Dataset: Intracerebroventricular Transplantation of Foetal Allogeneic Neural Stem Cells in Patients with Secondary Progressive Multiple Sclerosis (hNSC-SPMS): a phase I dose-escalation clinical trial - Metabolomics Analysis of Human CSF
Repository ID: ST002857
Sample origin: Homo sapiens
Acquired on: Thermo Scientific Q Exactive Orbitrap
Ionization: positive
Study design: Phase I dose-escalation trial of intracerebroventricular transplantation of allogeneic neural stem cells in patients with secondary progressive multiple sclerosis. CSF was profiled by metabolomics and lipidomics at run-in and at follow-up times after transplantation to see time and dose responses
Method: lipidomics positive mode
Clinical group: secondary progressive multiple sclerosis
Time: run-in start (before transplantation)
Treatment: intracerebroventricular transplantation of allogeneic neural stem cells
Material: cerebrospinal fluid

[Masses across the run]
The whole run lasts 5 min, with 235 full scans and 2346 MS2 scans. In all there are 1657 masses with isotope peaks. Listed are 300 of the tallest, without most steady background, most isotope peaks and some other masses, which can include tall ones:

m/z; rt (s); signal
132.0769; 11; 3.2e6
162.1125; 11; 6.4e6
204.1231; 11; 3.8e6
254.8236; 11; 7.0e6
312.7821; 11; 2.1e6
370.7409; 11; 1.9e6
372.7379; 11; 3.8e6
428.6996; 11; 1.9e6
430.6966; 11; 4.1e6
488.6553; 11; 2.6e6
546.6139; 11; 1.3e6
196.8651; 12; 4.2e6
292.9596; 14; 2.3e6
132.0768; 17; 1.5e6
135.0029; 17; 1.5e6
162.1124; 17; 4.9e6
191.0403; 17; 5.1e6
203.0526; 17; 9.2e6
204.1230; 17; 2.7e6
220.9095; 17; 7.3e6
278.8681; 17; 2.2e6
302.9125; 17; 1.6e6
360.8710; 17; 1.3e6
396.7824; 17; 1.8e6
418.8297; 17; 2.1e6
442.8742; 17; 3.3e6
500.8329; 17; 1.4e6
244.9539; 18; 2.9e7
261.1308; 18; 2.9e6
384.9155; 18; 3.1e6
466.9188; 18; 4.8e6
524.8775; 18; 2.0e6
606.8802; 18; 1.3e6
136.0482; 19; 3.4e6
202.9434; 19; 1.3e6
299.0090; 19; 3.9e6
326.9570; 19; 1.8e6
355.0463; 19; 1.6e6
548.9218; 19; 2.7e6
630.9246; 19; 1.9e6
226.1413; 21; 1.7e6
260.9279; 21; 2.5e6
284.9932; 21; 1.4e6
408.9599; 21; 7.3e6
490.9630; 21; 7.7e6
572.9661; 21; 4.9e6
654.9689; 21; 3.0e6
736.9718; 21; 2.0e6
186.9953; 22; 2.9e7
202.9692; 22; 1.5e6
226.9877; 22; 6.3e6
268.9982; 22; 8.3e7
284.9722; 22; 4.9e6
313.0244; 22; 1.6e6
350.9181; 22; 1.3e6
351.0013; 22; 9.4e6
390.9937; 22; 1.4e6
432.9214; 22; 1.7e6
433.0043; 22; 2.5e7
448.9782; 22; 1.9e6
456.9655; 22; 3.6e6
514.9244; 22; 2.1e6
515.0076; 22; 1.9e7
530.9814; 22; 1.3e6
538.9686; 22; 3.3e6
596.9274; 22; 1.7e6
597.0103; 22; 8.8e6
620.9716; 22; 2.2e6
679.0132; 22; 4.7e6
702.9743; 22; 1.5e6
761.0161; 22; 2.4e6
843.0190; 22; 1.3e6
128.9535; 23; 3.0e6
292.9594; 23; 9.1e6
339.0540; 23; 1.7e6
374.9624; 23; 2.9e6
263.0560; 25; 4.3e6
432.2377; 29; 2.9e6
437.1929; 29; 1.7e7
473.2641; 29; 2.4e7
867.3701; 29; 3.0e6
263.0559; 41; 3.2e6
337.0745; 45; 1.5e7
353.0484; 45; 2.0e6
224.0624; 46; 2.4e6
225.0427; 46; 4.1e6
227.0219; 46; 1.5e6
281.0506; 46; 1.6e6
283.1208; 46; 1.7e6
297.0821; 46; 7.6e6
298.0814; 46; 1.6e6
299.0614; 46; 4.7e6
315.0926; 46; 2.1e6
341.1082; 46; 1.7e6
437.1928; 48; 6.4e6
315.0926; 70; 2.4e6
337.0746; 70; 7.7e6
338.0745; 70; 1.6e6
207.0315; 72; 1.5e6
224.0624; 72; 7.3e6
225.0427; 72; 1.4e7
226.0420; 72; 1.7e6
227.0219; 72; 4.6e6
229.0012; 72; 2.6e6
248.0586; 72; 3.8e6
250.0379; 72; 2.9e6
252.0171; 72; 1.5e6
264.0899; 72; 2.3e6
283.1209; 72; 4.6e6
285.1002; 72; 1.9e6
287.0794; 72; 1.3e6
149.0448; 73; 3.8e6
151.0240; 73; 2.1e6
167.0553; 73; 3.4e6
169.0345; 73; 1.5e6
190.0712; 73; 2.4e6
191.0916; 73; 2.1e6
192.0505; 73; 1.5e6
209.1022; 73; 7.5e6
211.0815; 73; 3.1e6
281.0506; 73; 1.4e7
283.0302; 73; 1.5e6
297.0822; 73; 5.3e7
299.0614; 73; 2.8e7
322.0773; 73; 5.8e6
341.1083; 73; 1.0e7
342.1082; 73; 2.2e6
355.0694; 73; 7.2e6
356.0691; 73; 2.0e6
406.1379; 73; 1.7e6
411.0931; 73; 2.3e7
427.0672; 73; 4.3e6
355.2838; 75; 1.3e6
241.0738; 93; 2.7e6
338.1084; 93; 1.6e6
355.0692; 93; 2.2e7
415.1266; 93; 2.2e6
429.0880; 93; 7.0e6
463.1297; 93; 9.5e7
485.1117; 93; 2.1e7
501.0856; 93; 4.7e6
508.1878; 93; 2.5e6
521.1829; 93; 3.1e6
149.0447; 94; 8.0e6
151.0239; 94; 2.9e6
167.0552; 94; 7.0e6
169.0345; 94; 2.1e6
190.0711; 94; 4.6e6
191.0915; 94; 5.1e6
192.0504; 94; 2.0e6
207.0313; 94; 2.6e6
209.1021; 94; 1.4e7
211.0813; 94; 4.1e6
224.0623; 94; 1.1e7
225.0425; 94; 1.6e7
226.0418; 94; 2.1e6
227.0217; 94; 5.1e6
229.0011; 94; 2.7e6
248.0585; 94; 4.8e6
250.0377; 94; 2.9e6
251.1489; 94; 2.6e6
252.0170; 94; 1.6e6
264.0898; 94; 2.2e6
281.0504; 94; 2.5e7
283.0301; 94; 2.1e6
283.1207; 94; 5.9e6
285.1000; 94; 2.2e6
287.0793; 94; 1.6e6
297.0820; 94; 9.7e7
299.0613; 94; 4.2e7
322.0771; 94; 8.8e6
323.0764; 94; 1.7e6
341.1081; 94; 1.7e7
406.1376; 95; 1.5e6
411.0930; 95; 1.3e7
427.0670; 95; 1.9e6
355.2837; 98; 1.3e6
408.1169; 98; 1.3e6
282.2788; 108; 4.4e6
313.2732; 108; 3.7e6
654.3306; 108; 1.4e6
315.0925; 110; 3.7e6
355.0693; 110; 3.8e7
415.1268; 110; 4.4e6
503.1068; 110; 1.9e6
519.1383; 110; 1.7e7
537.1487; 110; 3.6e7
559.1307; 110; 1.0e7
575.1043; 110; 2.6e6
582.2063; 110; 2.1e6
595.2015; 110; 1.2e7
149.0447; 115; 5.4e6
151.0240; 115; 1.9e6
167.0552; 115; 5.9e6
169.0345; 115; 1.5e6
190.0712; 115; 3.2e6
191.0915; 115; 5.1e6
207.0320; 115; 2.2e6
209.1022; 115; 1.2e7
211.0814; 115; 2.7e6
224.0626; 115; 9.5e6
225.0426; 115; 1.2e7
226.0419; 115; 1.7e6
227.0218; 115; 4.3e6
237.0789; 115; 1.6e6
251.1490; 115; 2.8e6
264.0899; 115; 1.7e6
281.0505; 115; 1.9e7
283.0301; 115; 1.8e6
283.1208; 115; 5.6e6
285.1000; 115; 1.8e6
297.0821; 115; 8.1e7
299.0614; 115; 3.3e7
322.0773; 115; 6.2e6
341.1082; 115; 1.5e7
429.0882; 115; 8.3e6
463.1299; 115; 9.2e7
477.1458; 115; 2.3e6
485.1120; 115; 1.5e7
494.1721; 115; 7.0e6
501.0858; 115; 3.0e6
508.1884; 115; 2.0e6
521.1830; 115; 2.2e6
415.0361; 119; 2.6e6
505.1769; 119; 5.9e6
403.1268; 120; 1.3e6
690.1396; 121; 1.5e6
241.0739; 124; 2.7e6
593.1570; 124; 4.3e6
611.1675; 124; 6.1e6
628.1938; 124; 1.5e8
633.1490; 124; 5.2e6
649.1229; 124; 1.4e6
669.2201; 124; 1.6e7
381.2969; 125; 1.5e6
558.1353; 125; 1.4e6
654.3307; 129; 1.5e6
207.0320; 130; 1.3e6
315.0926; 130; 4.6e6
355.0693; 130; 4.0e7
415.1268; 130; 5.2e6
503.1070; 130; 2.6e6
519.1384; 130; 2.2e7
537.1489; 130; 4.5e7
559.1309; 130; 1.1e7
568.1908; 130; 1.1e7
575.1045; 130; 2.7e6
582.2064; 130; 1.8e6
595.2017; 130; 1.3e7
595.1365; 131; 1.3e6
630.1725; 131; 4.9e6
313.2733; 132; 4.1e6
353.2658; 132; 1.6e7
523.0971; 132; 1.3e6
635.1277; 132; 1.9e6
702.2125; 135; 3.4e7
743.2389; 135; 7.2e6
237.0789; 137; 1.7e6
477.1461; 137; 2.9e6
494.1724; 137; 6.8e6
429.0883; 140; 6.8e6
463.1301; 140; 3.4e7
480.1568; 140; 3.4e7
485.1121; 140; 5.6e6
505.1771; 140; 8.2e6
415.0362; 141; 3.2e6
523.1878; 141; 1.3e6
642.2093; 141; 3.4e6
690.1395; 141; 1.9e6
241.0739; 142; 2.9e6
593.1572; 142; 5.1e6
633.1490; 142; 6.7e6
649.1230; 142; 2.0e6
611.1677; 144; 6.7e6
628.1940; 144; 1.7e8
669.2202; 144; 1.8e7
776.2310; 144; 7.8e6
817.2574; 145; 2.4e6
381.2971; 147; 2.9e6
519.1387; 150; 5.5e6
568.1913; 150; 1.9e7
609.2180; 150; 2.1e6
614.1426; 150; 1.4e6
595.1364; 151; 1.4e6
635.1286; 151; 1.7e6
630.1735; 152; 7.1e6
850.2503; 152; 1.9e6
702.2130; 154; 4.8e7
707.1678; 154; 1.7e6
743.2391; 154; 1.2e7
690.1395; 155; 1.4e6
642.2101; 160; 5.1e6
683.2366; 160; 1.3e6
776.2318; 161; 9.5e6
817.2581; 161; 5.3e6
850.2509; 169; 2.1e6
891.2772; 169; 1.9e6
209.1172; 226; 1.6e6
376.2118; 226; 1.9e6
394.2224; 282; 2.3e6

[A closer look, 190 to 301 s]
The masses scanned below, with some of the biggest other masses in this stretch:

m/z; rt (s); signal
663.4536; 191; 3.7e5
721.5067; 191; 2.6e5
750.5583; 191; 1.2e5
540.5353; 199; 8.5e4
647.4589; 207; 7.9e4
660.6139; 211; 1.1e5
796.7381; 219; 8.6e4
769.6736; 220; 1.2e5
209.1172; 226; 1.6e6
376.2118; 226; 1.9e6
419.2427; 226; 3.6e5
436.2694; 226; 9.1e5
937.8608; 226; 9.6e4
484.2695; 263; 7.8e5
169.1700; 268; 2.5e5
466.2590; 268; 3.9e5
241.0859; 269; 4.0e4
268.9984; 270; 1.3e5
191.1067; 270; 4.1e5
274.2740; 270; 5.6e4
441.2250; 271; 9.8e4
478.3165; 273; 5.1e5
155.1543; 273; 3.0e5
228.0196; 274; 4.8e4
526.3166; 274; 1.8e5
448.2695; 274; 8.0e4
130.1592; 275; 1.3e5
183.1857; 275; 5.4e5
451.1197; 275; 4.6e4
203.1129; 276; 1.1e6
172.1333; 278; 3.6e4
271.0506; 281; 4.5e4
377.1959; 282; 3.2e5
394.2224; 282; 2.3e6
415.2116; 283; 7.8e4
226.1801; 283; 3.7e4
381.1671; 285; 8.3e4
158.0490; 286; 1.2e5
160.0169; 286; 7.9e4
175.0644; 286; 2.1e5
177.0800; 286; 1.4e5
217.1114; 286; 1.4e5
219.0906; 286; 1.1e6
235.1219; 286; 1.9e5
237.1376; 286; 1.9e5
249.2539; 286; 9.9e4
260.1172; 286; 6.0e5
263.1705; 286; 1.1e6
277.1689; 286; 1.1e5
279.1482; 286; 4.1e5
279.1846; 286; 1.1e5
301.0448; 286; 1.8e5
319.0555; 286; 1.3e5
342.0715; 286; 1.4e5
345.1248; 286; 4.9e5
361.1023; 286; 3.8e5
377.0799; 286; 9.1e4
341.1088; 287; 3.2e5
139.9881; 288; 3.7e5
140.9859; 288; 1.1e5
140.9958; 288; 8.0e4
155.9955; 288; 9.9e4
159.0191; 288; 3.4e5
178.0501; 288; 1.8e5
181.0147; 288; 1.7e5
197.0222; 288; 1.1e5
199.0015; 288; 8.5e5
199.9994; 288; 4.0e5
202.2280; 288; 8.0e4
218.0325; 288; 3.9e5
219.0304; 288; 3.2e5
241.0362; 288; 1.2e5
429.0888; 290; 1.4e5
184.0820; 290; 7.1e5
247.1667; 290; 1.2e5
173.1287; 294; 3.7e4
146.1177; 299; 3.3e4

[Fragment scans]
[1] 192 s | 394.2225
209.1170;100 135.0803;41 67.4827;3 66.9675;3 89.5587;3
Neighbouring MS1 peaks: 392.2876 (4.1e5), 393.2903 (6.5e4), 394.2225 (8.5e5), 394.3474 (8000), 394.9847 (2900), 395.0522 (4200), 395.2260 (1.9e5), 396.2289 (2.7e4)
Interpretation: Likely Bisphenol A bis(2,3-dihydroxypropyl) ether, CC(C)(c1ccc(OCC(O)CO)cc1)c1ccc(OCC(O)CO)cc1 (C21H28O6, [M+NH4]+).
Peak assignments:
- 135.0803 C9H11O+
- 209.1170 C12H17O3+ (*C(C)(C)c1ccc(OCC(O)CO)cc1)
Ranked candidates for C21H28O6 [M+NH4]+:
- Bisphenol A bis(2,3-dihydroxypropyl) ether, CC(C)(c1ccc(OCC(O)CO)cc1)c1ccc(OCC(O)CO)cc1 (81%)
- other (19%)

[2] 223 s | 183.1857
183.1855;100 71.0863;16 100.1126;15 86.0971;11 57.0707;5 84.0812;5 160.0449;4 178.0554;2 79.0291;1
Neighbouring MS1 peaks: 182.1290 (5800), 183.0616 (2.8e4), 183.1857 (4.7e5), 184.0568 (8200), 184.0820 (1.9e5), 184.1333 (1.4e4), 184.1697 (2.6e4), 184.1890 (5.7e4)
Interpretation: Ion formula C11H23N2+; adduct and structure open.
Peak assignments:
- 57.0707 C4H9+
- 71.0863 C5H11+
- 84.0812 C5H10N+
- 86.0971 C5H12N+
- 100.1126 C6H14N+
- 183.1855 C11H23N2+ precursor

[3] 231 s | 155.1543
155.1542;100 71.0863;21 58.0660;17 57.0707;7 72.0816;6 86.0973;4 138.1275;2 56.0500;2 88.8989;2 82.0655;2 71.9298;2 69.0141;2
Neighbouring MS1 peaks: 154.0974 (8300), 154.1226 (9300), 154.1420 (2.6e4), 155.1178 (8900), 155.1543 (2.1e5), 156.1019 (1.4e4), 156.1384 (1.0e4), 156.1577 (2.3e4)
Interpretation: Ion C9H19N2+, likely [M+H]+ of C9H18N2; structure open.
Peak assignments:
- 56.0500 C3H6N+
- 57.0707 C4H9+
- 58.0660 C3H8N+
- 71.0863 C5H11+
- 72.0816 C4H10N+
- 82.0655 C5H8N+
- 86.0973 C5H12N+
- 138.1275 C9H16N+
- 155.1542 C9H19N2+ precursor

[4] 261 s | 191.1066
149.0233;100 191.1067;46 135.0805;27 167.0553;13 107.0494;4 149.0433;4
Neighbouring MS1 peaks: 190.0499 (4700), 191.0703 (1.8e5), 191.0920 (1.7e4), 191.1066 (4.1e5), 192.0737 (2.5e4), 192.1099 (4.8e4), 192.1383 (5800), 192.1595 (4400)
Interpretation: Ion formula C12H15O2+; adduct and structure open. Another ion of the same compound would help confirm this. Some main peaks are unassigned, so the spectrum may be mixed.

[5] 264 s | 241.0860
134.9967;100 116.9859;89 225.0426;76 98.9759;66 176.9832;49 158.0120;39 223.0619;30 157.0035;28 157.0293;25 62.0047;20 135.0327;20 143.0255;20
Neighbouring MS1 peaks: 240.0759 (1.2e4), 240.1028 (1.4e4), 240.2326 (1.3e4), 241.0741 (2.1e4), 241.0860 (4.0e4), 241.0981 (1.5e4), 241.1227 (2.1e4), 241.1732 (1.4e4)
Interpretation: Probably not a sample metabolite as such: calcium adduct ion, CaC9H17N2O3+. The spectrum may be mixed.

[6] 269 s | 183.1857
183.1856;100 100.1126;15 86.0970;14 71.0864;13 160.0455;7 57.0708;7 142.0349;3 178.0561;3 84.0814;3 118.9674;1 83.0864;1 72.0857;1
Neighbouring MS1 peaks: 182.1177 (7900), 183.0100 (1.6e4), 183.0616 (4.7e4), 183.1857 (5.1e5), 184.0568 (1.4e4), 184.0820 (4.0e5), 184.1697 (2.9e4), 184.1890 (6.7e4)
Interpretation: Ion formula C11H23N2+; adduct and structure open.
Peak assignments:
- 57.0708 C4H9+
- 71.0864 C5H11+
- 83.0864 C6H11+
- 84.0814 C5H10N+
- 86.0970 C5H12N+
- 100.1126 C6H14N+
- 183.1856 C11H23N2+ precursor

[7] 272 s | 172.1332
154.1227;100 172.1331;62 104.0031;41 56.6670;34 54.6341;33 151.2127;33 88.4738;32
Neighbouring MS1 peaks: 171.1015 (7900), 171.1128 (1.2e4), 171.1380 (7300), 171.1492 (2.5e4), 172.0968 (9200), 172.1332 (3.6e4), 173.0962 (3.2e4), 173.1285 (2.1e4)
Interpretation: Ion formula C9H18NO2+; adduct and structure open. This scan alone may not settle the call. Some main peaks are unassigned, so the spectrum may be mixed.

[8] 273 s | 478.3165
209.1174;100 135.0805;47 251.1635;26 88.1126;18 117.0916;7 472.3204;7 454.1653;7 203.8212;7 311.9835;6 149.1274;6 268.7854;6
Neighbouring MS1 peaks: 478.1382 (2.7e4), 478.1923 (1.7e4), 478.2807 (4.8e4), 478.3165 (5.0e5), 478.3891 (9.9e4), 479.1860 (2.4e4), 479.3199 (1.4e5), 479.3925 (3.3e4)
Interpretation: Tentatively CC(C)OCC(O)COc1ccc(C(C)(C)c2ccc(OCC(O)COC(C)C)cc2)cc1 or a related isomer (C27H40O6, [M+NH4]+).
Peak assignments:
- 117.0916 C6H13O2+
- 135.0805 C9H11O+
- 209.1174 C12H17O3+
- 251.1635 C15H23O3+
Ranked candidates for C27H40O6 [M+NH4]+:
- CC(C)OCC(O)COc1ccc(C(C)(C)c2ccc(OCC(O)COC(C)C)cc2)cc1 (41%)
- other (59%)

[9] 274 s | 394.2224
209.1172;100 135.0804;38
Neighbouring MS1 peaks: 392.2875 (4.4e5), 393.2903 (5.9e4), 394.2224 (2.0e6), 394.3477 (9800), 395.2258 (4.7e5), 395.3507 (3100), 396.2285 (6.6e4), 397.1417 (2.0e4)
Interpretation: Likely Bisphenol A bis(2,3-dihydroxypropyl) ether, CC(C)(c1ccc(OCC(O)CO)cc1)c1ccc(OCC(O)CO)cc1 or a close isomer (C21H28O6, [M+NH4]+). Class: Benzene and substituted derivatives.
Peak assignments:
- 135.0804 C9H11O+
- 209.1172 C12H17O3+
Ranked candidates for C21H28O6 [M+NH4]+:
- Bisphenol A bis(2,3-dihydroxypropyl) ether, CC(C)(c1ccc(OCC(O)CO)cc1)c1ccc(OCC(O)CO)cc1 (24%)
- other (76%)

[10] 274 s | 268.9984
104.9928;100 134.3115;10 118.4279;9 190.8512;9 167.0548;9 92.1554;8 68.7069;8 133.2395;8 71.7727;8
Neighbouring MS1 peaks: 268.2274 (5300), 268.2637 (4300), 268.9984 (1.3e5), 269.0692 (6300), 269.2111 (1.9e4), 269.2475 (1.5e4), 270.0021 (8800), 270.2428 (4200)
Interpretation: Probably not a sample metabolite as such: salt cluster ion, C6H9O6Na4+. This scan alone may not settle the call.

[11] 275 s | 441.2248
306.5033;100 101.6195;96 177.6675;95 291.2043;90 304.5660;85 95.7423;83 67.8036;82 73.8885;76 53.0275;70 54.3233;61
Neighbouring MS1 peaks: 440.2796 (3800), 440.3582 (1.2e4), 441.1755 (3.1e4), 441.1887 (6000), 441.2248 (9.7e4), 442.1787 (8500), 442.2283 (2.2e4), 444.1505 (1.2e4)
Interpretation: Ion formula C24H34NaO6+; adduct and structure open. Another ion of the same compound would help confirm this. Some main peaks are unassigned, so the spectrum may be mixed.

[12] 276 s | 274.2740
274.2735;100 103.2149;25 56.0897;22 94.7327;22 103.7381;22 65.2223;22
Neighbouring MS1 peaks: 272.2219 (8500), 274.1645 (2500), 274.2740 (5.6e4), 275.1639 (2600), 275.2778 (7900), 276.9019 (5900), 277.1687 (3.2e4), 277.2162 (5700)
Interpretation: Ion formula probably C16H36NO2+. This scan alone may not settle the call. Some main peaks are unassigned, so the spectrum may be mixed.

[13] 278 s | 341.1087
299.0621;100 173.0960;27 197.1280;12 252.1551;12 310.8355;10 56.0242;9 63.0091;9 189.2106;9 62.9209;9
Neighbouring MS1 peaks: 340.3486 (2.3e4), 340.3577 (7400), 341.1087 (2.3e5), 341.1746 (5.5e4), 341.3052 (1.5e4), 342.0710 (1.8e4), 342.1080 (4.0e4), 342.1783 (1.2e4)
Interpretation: Reads as siloxane background ion. This scan alone may not settle the call.

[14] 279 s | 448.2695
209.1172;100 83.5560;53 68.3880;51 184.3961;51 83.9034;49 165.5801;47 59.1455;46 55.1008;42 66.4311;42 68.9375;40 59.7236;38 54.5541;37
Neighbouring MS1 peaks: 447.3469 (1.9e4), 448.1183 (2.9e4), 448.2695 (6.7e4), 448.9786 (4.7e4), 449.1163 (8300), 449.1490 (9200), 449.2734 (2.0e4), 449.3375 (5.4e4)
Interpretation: Ion formula probably C25H38NO6+. Some main peaks are unassigned, so the spectrum may be mixed.

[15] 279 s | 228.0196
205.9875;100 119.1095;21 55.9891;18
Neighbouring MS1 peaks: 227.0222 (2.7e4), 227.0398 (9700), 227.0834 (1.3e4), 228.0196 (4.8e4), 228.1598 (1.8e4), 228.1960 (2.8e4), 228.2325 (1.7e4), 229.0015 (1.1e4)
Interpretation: Reads as inorganic or metal-containing ion. This scan alone may not settle the call. The spectrum may be mixed.

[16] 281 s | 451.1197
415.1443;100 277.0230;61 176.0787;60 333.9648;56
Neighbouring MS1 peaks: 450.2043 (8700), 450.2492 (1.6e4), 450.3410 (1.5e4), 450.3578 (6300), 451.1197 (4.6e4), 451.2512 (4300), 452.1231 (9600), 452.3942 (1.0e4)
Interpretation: Ion formula probably C20H30KO5P2+. This scan alone may not settle the call. Some main peaks are unassigned, so the spectrum may be mixed.

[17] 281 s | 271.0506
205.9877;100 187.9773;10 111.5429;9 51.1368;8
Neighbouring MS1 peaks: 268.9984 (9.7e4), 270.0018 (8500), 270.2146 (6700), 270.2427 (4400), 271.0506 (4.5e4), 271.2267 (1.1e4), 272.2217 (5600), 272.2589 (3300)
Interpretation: Reads as inorganic or metal-containing ion. This scan alone may not settle the call.

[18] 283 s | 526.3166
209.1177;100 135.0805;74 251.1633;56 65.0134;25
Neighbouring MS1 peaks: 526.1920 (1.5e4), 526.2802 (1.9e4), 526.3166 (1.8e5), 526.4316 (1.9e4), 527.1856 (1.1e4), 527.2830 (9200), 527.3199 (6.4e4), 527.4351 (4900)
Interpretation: Ion C31H44NO6+, likely [M+NH4]+ of C31H40O6; structure open. This scan alone may not settle the call.
Peak assignments:
- 135.0805 C9H11O+
- 209.1177 C12H17O3+
- 251.1633 C15H23O3+
Ranked candidates for C31H40O6 [M+NH4]+:
- CC(C)OCC(O)COc1ccc(C(C)(C)c2ccc(OCC(O)COCc3ccccc3)cc2)cc1 (in silico) (17%)
- other (83%)

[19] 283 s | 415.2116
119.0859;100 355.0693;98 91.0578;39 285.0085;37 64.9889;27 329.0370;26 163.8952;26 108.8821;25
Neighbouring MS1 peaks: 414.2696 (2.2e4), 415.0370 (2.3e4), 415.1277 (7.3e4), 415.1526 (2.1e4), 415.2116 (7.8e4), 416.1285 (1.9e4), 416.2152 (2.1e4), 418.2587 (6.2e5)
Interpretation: Ion formula C24H31O6+; adduct and structure open. Some main peaks are unassigned, so the spectrum may be mixed. The spectrum may be mixed.

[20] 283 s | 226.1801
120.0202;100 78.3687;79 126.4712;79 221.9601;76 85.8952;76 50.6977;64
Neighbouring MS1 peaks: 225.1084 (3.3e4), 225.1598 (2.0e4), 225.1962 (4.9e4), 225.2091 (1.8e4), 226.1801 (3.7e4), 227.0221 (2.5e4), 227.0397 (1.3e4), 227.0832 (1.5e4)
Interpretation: Ion formula probably C13H24NO2+. This scan alone may not settle the call. Some main peaks are unassigned, so the spectrum may be mixed. The spectrum may be mixed.

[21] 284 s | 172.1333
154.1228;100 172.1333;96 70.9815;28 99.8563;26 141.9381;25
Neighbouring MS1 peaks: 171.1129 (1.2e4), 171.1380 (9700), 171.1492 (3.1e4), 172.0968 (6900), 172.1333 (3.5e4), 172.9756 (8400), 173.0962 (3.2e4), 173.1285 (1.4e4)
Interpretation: Ion formula C9H18NO2+; adduct and structure open.
Peak assignments:
- 154.1228 C9H16NO+
- 172.1333 C9H18NO2+ precursor

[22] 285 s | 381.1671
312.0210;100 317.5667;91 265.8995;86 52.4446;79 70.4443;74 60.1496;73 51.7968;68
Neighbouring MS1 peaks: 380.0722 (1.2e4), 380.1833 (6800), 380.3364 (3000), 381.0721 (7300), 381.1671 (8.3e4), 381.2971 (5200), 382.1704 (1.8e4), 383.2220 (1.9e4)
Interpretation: Ion formula C21H26NaO5+; adduct and structure open. Another ion of the same compound would help confirm this. Some main peaks are unassigned, so the spectrum may be mixed.

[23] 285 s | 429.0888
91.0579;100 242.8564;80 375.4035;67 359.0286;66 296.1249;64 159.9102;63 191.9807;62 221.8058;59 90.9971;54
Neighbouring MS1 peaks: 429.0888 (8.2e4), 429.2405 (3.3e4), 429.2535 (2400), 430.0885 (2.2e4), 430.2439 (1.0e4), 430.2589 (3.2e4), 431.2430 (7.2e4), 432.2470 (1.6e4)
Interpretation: Reads as siloxane background ion. This scan alone may not settle the call.

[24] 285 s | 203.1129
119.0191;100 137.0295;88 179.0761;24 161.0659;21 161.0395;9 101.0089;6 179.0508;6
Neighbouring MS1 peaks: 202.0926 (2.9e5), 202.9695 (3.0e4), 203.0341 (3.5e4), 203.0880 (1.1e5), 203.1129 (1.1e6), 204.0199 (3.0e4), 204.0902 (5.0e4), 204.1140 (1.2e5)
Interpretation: Probably not a sample metabolite as such: magnesium adduct ion, MgC8H19O4+.

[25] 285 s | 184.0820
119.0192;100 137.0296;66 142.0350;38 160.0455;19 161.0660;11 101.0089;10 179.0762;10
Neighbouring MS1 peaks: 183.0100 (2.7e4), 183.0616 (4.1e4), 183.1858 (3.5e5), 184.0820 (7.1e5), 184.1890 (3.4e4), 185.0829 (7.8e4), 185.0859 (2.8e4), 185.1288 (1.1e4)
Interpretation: Probably not a sample metabolite as such: magnesium adduct ion, MgC7H14NO3+.

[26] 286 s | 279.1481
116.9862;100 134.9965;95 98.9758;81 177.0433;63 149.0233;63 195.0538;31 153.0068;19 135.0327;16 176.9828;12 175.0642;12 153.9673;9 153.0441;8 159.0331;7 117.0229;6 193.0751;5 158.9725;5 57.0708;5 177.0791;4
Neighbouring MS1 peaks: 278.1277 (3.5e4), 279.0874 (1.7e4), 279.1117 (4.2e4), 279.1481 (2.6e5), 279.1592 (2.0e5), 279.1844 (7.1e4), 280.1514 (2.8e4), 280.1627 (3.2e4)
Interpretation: Probably not a sample metabolite as such: calcium adduct ion, CaC11H27O5+. The spectrum may be mixed.

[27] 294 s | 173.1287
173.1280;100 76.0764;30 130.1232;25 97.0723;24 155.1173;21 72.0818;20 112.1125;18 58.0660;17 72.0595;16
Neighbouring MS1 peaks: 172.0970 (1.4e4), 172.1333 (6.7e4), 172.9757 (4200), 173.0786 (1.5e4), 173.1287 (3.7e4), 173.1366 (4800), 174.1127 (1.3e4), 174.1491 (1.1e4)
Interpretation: Ion formula C8H17N2O2+; adduct and structure open.
Peak assignments:
- 58.0660 C3H8N+
- 72.0818 C4H10N+
- 76.0764 C3H10NO+
- 112.1125 C7H14N+
- 130.1232 C7H16NO+
- 155.1173 C8H15N2O+
- 173.1280 C8H17N2O2+ precursor

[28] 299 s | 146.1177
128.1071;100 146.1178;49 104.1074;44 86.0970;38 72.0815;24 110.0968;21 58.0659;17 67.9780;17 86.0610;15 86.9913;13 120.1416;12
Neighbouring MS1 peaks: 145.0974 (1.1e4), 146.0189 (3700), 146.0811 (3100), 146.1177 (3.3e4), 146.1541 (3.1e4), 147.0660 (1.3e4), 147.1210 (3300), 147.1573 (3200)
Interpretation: Ion formula C7H16NO2+; adduct and structure open.
Peak assignments:
- 58.0659 C3H8N+
- 72.0815 C4H10N+
- 86.0610 C4H8NO+
- 86.0970 C5H12N+
- 104.1074 C5H14NO+
- 110.0968 C7H12N+
- 128.1071 C7H14NO+
- 146.1178 C7H16NO2+ precursor

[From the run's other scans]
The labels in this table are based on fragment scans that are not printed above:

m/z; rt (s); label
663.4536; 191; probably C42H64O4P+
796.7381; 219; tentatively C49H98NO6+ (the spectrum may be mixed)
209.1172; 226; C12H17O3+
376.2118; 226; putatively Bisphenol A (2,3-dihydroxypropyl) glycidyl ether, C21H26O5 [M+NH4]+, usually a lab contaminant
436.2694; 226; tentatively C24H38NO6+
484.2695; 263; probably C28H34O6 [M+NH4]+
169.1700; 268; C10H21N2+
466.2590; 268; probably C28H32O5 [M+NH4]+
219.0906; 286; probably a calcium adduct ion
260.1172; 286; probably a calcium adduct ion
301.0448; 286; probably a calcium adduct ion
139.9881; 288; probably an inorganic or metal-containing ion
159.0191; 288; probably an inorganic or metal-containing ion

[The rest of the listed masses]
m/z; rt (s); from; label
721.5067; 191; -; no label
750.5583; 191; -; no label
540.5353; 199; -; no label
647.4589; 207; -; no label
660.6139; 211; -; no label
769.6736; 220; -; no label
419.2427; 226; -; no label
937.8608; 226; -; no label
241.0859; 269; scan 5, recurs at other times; probably a calcium adduct ion (perhaps background, or a peak's tail)
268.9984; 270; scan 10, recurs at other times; probably a salt cluster ion (perhaps background, or a peak's tail)
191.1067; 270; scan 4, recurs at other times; probably C12H15O2+ (the spectrum may be mixed) (perhaps background, or a peak's tail)
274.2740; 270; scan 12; tentatively C16H36NO2+ (the spectrum may be mixed)
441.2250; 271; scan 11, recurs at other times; probably C24H34NaO6+ (the spectrum may be mixed) (perhaps background, or a peak's tail)
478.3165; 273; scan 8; tentatively CC(C)OCC(O)COc1ccc(C(C)(C)c2ccc(OCC(O)COC(C)C)cc2)cc1 or an isomer, C27H40O6 [M+NH4]+, usually a lab contaminant
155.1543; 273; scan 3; probably C9H18N2 [M+H]+
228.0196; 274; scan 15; probably an inorganic or metal-containing ion
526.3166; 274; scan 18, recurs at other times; probably C31H40O6 [M+NH4]+ (perhaps background, or a peak's tail)
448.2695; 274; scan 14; tentatively C25H38NO6+ (the spectrum may be mixed)
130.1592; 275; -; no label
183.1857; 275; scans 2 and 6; C11H23N2+
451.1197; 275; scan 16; tentatively C20H30KO5P2+ (the spectrum may be mixed)
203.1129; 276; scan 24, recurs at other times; probably a magnesium adduct ion (perhaps background, or a peak's tail)
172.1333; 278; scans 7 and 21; probably C9H18NO2+ (the spectrum may be mixed)
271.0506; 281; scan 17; probably an inorganic or metal-containing ion
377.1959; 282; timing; probably [M+H]+ of the molecule that gives 394.2224 (likely Bisphenol A bis(2,3-dihydroxypropyl) ether), usually a lab contaminant
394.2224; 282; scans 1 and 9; likely Bisphenol A bis(2,3-dihydroxypropyl) ether, C21H28O6 [M+NH4]+, usually a lab contaminant
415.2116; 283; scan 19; probably C24H31O6+ (the spectrum may be mixed)
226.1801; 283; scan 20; tentatively C13H24NO2+ (the spectrum may be mixed)
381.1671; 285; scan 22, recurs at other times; probably C21H26NaO5+ (the spectrum may be mixed) (perhaps background, or a peak's tail)
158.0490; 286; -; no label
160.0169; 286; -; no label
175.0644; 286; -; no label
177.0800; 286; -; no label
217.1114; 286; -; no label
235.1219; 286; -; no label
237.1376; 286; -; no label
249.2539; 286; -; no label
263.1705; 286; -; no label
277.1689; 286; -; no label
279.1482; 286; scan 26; probably a calcium adduct ion
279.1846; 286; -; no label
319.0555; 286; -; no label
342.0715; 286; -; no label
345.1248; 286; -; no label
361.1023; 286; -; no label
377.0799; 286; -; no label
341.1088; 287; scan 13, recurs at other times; probably a siloxane background ion (perhaps background, or a peak's tail)
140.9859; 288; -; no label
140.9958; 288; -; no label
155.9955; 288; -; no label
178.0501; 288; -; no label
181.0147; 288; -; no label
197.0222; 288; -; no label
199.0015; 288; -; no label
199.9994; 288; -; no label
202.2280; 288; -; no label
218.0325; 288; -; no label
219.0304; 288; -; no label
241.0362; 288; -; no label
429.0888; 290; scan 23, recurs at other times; probably a siloxane background ion (perhaps background, or a peak's tail)
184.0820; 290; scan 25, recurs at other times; probably a magnesium adduct ion (perhaps background, or a peak's tail)
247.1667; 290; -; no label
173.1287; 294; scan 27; C8H17N2O2+
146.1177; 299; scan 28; C7H16NO2+

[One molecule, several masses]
- At 282 s, 2 masses probably come from one molecule, likely Bisphenol A bis(2,3-dihydroxypropyl) ether (C21H28O6), usually a lab contaminant: 394.2224 [M+NH4]+ and 377.1959 [M+H]+.